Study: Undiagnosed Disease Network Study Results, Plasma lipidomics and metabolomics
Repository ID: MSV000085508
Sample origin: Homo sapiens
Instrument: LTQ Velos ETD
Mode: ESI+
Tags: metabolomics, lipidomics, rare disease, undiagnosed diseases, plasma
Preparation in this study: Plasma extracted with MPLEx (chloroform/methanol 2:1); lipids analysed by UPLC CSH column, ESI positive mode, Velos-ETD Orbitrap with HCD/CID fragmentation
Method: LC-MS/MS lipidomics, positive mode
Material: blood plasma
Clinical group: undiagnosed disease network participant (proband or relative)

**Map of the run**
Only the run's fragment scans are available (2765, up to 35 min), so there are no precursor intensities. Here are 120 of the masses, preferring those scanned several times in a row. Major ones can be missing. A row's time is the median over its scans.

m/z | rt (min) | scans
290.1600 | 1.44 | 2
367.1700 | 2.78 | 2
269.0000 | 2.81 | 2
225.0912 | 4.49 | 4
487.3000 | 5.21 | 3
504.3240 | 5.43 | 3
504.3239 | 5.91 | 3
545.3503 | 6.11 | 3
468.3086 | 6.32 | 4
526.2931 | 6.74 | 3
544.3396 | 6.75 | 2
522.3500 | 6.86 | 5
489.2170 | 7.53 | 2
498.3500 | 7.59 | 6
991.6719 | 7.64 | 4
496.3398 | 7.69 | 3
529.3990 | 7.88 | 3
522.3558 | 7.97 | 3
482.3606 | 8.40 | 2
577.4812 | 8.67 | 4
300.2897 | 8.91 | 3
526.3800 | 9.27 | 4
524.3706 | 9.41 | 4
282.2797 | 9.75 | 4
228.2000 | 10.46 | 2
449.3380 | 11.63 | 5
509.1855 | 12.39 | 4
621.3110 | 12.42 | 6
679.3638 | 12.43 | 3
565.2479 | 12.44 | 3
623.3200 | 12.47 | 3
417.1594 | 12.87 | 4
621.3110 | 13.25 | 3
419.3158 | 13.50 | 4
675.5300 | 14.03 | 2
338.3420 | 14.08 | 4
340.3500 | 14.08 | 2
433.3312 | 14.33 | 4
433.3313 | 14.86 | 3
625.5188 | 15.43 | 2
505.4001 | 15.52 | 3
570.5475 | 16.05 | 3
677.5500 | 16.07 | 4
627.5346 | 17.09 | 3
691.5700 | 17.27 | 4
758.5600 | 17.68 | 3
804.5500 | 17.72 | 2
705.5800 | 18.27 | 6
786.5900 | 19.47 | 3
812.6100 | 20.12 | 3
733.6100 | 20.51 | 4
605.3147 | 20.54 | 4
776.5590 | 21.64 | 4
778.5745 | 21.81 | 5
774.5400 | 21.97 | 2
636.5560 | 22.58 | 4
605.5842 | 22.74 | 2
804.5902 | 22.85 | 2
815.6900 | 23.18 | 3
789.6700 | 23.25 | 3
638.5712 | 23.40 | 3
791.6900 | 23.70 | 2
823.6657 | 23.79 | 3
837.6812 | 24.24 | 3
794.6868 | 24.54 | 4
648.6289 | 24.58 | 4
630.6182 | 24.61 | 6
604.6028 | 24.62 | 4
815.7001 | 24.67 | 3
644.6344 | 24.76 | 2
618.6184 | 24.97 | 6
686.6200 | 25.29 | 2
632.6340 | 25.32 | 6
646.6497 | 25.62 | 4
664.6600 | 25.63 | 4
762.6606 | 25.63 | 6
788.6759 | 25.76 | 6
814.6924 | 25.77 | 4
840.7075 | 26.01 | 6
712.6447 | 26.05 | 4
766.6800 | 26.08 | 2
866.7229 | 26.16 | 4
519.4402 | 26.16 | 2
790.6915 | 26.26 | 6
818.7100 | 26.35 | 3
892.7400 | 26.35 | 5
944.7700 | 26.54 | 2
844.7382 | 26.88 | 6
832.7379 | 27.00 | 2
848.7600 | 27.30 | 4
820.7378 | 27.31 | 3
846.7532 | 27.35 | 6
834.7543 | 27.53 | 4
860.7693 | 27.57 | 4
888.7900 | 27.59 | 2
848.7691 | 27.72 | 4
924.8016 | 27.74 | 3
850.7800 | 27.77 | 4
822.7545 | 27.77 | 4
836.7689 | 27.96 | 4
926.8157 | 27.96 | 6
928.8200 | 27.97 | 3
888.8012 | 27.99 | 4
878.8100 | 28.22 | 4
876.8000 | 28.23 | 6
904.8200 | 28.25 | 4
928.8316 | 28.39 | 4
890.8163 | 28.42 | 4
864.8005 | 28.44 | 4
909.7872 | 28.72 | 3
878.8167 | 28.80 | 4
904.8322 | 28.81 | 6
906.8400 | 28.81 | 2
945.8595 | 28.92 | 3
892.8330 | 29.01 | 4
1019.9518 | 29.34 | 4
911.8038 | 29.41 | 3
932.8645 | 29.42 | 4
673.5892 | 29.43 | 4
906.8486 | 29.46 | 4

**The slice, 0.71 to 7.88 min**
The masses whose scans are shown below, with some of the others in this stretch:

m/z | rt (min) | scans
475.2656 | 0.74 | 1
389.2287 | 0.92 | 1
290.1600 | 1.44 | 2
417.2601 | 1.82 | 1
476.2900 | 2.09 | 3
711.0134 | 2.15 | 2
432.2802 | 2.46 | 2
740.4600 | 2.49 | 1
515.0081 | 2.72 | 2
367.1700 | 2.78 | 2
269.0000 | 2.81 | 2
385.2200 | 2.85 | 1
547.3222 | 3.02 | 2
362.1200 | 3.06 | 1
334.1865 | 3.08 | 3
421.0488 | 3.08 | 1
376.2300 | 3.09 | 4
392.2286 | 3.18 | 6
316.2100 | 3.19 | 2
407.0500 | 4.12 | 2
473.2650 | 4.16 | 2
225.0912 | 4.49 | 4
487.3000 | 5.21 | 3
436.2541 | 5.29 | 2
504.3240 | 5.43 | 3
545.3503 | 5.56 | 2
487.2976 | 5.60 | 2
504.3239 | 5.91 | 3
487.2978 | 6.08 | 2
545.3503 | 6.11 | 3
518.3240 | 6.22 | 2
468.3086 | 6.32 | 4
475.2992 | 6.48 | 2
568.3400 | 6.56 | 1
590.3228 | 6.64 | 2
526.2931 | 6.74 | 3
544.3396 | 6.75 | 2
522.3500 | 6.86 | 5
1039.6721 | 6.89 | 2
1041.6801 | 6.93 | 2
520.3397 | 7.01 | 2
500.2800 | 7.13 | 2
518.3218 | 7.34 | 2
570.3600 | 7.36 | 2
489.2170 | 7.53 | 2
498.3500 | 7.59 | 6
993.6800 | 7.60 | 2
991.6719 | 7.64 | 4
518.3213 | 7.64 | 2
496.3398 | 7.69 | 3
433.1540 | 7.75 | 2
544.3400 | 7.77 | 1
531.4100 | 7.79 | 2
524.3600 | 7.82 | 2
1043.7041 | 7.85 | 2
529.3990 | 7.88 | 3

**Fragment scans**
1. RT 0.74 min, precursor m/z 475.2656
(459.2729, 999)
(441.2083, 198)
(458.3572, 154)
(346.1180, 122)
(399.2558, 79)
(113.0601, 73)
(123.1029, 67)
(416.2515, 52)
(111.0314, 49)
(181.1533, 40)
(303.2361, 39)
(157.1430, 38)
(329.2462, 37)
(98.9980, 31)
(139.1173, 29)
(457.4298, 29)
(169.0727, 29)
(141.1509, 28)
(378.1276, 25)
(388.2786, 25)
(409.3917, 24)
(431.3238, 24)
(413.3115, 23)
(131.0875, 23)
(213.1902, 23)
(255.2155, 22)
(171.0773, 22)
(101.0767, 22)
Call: Tentative composition C25H40NaO7+.

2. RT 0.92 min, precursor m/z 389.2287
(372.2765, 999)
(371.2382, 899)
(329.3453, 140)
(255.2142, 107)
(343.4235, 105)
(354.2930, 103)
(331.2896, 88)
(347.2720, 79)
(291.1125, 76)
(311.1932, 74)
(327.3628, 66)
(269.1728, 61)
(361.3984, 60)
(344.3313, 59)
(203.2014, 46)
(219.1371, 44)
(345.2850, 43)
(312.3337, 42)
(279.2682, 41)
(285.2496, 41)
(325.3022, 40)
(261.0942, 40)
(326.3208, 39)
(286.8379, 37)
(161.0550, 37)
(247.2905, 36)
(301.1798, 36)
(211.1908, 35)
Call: Tentative composition C21H34NaO5+. A better scan would help confirm this.

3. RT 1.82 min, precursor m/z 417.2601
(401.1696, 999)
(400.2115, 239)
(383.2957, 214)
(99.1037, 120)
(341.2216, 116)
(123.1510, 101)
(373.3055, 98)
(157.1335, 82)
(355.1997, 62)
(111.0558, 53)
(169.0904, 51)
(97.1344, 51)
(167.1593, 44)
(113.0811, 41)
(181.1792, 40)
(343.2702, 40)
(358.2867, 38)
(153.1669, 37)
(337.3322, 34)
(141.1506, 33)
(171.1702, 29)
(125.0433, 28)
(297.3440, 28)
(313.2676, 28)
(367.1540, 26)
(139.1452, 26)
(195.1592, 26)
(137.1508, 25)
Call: Small ions: 157.1335 C8H17N2O+, 111.0558 C5H7N2O+.

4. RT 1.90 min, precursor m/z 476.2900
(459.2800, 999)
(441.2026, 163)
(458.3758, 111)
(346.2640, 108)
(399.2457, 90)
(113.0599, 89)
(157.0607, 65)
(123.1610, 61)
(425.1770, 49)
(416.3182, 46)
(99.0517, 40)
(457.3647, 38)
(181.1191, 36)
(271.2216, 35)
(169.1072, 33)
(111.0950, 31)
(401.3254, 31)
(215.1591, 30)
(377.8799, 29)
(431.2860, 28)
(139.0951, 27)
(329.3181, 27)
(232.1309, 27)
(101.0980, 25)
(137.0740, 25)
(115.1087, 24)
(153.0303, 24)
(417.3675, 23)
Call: Small ions: 157.0607 C6H9N2O3+, 113.0599 C6H9O2+.

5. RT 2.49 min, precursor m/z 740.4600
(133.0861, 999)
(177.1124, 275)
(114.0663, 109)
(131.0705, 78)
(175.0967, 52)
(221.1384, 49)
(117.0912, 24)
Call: [M+NH4]+ of C32H66O17; probably HO-PEG16-OH, OCCOCCOCCOCCOCCOCCOCCOCCOCCOCCOCCOCCOCCOCCOCCOCCO or a near isomer. Class: Organooxygen compounds.
Annotated peaks: 221.1384 C10H21O5+ | 177.1124 C8H17O4+ | 175.0967 C8H15O4+ | 133.0861 C6H13O3+ | 131.0705 C6H11O3+
Ranked candidates for C32H66O17 [M+NH4]+: 48% HO-PEG16-OH, OCCOCCOCCOCCOCCOCCOCCOCCOCCOCCOCCOCCOCCOCCOCCOCCO | 3% CCOC(O)COCCOCCOCCOCCOCCOCCOCCOCCOCCOCCOCCOCCOCCOCCO | 49% not listed

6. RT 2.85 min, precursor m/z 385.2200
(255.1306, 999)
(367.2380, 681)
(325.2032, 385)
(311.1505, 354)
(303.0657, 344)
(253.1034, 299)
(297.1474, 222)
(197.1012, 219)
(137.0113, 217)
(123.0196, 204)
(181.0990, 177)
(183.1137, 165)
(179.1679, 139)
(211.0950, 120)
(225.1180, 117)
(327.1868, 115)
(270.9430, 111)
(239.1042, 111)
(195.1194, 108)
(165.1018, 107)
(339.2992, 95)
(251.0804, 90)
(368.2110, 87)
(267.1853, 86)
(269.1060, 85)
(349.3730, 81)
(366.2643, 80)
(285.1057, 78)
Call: No confident match or formula.

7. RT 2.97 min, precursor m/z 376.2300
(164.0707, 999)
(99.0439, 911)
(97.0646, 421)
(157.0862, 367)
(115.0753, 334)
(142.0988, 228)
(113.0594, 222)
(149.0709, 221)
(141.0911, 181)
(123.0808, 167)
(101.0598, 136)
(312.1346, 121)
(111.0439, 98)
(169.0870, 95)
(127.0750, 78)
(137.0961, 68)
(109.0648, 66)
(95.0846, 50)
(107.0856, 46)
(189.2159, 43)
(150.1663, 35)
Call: Tentative formulas, best first: C16H35NNaO7+, score 0.80; C22H34NO2S+, score 0.19. If right, neutral C16H35NO7, [M+Na]+. If C16H35NNaO7+: assigned ions: 169.0870 C9H13O3+, 164.0707 C9H10NO2+, 157.0862 C8H13O3+, 141.0911 C8H13O2+, 137.0961 C9H13O+, 127.0750 C7H11O2+, 123.0808 C8H11O+, 115.0753 C6H11O2+, 113.0594 C6H9O2+, 111.0439 C6H7O2+, 109.0648 C7H9O+, 107.0856 C8H11+, 101.0598 C5H9O2+, 99.0439 C5H7O2+, 97.0646 C6H9O+, 95.0846 C7H11+.

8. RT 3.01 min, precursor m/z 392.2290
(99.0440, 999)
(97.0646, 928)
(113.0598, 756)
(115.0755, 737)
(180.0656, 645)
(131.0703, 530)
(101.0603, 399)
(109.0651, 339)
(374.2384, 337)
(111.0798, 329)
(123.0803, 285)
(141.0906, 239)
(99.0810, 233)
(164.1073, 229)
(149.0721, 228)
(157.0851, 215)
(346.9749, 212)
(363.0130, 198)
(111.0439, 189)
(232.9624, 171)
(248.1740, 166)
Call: Tentative composition C18H34NO8+.
Annotated peaks: 180.0656 C9H10NO3+ | 164.1073 C10H14NO+ | 157.0851 C8H13O3+ | 141.0906 C8H13O2+ | 131.0703 C6H11O3+ | 123.0803 C8H11O+ | 115.0755 C6H11O2+ | 113.0598 C6H9O2+ | 111.0798 C7H11O+ | 111.0439 C6H7O2+ | 109.0651 C7H9O+ | 101.0603 C5H9O2+ | 99.0810 C6H11O+ | 99.0440 C5H7O2+ | 97.0646 C6H9O+

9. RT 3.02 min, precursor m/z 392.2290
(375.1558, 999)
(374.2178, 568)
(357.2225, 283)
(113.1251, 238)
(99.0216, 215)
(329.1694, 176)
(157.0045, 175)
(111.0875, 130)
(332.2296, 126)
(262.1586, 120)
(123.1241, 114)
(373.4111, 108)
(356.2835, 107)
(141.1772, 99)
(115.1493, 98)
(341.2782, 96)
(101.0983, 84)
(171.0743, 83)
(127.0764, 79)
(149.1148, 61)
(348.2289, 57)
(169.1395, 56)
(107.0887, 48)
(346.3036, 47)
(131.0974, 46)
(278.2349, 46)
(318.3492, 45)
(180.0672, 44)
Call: Tentative composition C19H30N5O4+. A better scan would help confirm this.

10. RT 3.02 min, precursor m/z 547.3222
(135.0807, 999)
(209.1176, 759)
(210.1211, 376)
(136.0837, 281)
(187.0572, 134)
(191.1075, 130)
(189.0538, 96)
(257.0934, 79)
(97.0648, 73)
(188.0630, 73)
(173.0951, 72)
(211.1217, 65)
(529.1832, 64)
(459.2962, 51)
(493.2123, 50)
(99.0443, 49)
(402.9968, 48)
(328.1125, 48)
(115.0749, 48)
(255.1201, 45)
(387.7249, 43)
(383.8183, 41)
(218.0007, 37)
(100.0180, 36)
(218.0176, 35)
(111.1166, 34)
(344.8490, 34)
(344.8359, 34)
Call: Small ions: 135.0807 C9H11O+, 97.0648 C6H9O+.

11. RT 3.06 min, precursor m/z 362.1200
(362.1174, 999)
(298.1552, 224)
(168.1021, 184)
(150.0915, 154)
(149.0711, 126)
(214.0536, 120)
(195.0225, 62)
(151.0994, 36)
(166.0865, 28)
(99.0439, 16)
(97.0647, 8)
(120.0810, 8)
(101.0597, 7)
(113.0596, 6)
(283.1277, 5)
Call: Small ions: 150.0915 C9H12NO+, 99.0439 C5H7O2+.

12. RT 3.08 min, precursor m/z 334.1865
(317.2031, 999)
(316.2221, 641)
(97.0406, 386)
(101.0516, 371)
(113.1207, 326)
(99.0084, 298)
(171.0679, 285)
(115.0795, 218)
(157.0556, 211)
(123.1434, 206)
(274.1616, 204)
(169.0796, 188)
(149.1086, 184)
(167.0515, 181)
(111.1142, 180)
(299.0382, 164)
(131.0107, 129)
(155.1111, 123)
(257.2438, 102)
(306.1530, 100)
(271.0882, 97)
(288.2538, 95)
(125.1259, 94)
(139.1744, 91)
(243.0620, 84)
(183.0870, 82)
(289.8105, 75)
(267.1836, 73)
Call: Tentative composition C15H28NO7+. A better scan would help confirm this.

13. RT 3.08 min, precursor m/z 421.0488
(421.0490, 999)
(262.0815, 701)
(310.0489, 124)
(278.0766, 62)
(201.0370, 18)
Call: Tentative formulas, best first: C13H17N4O8S2+, score 0.11.

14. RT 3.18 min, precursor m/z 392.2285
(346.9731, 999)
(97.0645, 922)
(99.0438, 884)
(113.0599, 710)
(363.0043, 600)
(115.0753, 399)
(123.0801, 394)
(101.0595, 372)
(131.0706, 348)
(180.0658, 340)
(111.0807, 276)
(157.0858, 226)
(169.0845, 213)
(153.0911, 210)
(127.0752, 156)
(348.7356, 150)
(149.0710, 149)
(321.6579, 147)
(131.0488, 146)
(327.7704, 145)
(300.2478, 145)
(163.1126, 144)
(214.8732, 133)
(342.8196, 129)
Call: Small ions: 157.0858 C8H13O3+, 131.0706 C6H11O3+, 127.0752 C7H11O2+, 115.0753 C6H11O2+, 113.0599 C6H9O2+, 111.0807 C7H11O+.

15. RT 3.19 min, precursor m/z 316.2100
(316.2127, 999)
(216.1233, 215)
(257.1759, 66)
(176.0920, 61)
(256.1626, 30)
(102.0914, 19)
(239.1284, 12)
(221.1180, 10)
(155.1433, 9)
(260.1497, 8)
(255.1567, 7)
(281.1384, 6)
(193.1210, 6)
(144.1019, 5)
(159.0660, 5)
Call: Likely formula C16H29NO5 ([M+H]+, ion C16H30NO5+).
Annotated peaks: 316.2127 precursor | 257.1759 C14H25O4+ loss of C2H5NO | 239.1284 C13H19O4+ | 221.1180 C13H17O3+ | 216.1233 C10H18NO4+ | 176.0920 C7H14NO4+ | 155.1433 C10H19O+ | 102.0914 C5H12NO+
Ranked candidates for C16H29NO5 [M+H]+: 37% COC(=O)CCC(=O)OCCN1C(C)(C)CC(O)CC1(C)C | 17% C=C(CC(=O)OC)OOCCN1C(C)(C)CC(O)CC1(C)C | 46% not listed

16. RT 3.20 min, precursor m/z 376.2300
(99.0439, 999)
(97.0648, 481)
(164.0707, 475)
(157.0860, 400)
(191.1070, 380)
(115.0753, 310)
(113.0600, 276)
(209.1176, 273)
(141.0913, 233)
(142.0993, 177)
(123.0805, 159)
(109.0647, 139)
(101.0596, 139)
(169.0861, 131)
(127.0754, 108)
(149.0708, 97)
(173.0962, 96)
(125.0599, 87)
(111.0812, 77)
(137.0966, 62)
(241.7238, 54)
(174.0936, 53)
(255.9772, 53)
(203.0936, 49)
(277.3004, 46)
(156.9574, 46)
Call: Tentative formulas, best first: C16H35NNaO7+, score 0.76; C22H34NO2S+, score 0.23. If right, neutral C16H35NO7, [M+Na]+. If C16H35NNaO7+: assigned ions: 191.1070 C12H15O2+, 173.0962 C12H13O+, 169.0861 C9H13O3+, 164.0707 C9H10NO2+, 157.0860 C8H13O3+, 141.0913 C8H13O2+, 137.0966 C9H13O+, 127.0754 C7H11O2+, 125.0599 C7H9O2+, 123.0805 C8H11O+, 115.0753 C6H11O2+, 113.0600 C6H9O2+, 111.0812 C7H11O+, 109.0647 C7H9O+, 101.0596 C5H9O2+, 99.0439 C5H7O2+, 97.0648 C6H9O+.

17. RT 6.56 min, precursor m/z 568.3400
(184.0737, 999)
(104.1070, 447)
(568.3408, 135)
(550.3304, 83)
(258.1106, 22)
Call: LPC 22:6, C30H50NO7P, [M+H]+; lysophosphatidylcholine by its class-specific fragments. The chain is known only by its carbons and double bonds.
Annotated peaks: 568.3408 precursor | 550.3304 C30H49NO6P+ loss of H2O | 184.0737 C5H15NO4P+ | 104.1070 C5H14NO+

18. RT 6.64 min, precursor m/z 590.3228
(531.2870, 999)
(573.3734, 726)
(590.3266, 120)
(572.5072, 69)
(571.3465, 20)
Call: Elutes with scan 17, and together they fit one molecule, C30H50NO7P, as [M+H]+ there and [M+Na]+ here. A weak lead: LPC 22:6, C30H50NO7P, [M+Na]+. A better scan would help confirm this.

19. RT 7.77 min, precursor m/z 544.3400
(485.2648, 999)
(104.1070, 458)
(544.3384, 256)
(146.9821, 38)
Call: Likely the lipid LPC 20:4 (C28H50NO7P, [M+H]+).
Annotated peaks: 544.3384 precursor | 485.2648 C25H42O7P+ loss of C3H9N | 104.1070 C5H14NO+

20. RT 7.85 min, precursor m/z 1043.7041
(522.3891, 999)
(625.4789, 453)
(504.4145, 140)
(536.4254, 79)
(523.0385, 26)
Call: The ion is C52H105N2O14P2+. A better scan would help confirm this. Much of the strong signal is not assigned to this ion.

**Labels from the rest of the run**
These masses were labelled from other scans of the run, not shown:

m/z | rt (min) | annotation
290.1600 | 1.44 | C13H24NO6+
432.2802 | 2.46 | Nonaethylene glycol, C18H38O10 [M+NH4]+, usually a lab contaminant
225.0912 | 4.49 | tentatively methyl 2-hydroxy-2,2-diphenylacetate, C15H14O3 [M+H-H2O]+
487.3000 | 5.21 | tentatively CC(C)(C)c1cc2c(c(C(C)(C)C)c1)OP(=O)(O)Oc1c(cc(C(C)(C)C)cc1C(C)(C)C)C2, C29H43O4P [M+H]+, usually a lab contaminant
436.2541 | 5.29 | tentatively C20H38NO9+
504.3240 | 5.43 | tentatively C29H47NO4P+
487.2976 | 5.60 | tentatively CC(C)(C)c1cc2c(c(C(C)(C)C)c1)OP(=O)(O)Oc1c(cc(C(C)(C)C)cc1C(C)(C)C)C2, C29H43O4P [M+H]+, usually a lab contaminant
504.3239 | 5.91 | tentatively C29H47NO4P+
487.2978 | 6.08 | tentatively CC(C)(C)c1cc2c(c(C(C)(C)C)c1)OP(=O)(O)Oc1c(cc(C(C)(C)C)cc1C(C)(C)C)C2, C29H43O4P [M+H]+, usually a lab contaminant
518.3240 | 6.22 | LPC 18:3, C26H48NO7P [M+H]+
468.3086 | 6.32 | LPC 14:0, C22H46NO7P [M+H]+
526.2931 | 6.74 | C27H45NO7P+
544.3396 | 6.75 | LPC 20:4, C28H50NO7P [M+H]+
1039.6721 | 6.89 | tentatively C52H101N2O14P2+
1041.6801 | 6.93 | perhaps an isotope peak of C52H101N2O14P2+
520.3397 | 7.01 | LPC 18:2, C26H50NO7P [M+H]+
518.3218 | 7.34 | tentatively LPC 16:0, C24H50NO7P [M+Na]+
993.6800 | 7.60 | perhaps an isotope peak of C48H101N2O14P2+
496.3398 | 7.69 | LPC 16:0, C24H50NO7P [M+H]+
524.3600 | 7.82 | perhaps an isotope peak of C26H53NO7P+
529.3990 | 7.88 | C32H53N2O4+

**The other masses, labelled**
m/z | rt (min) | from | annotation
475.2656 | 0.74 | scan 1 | tentatively C25H40NaO7+
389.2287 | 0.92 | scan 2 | tentatively C21H34NaO5+
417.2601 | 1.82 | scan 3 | no label
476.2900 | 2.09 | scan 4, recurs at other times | no label (perhaps background, or a peak's tail)
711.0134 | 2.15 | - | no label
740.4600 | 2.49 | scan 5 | likely HO-PEG16-OH or an isomer, C32H66O17 [M+NH4]+, usually a lab contaminant
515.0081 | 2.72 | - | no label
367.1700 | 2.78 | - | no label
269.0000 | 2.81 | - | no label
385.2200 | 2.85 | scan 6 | no label
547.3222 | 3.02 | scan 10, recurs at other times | no label (perhaps background, or a peak's tail)
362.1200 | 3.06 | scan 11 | no label
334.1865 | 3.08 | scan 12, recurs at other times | tentatively C15H28NO7+ (perhaps background, or a peak's tail)
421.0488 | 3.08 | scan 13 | no label
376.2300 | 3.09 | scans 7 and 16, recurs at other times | no label (perhaps background, or a peak's tail)
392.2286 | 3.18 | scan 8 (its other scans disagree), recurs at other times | tentatively C18H34NO8+ (perhaps background, or a peak's tail)
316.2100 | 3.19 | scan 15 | probably C16H29NO5 [M+H]+
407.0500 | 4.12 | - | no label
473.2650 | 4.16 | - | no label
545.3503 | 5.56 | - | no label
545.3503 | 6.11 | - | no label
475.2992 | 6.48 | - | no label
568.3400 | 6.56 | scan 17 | LPC 22:6, C30H50NO7P [M+H]+
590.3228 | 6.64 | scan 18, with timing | probably [M+Na]+ of the molecule that gives 568.3400 (LPC 22:6)
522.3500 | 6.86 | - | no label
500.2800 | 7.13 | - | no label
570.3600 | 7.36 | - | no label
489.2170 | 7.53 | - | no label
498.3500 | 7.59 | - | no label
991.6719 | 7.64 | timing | probably [2M+H]+ of the molecule that gives 496.3398 (LPC 16:0)
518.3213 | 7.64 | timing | probably [M+Na]+ of the molecule that gives 496.3398 (LPC 16:0)
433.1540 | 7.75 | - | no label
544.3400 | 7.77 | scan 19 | likely LPC 20:4, C28H50NO7P [M+H]+
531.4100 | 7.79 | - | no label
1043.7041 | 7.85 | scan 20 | probably C52H105N2O14P2+ (the spectrum may be mixed)

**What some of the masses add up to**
- At 6.56 min, 2 masses probably come from one molecule, LPC 22:6 (C30H50NO7P): 568.3400 [M+H]+ and 590.3228 [M+Na]+.
- At 7.69 min, 3 masses probably come from one molecule, LPC 16:0 (C24H50NO7P): 496.3398 [M+H]+, 518.3213 [M+Na]+ and 991.6719 [2M+H]+.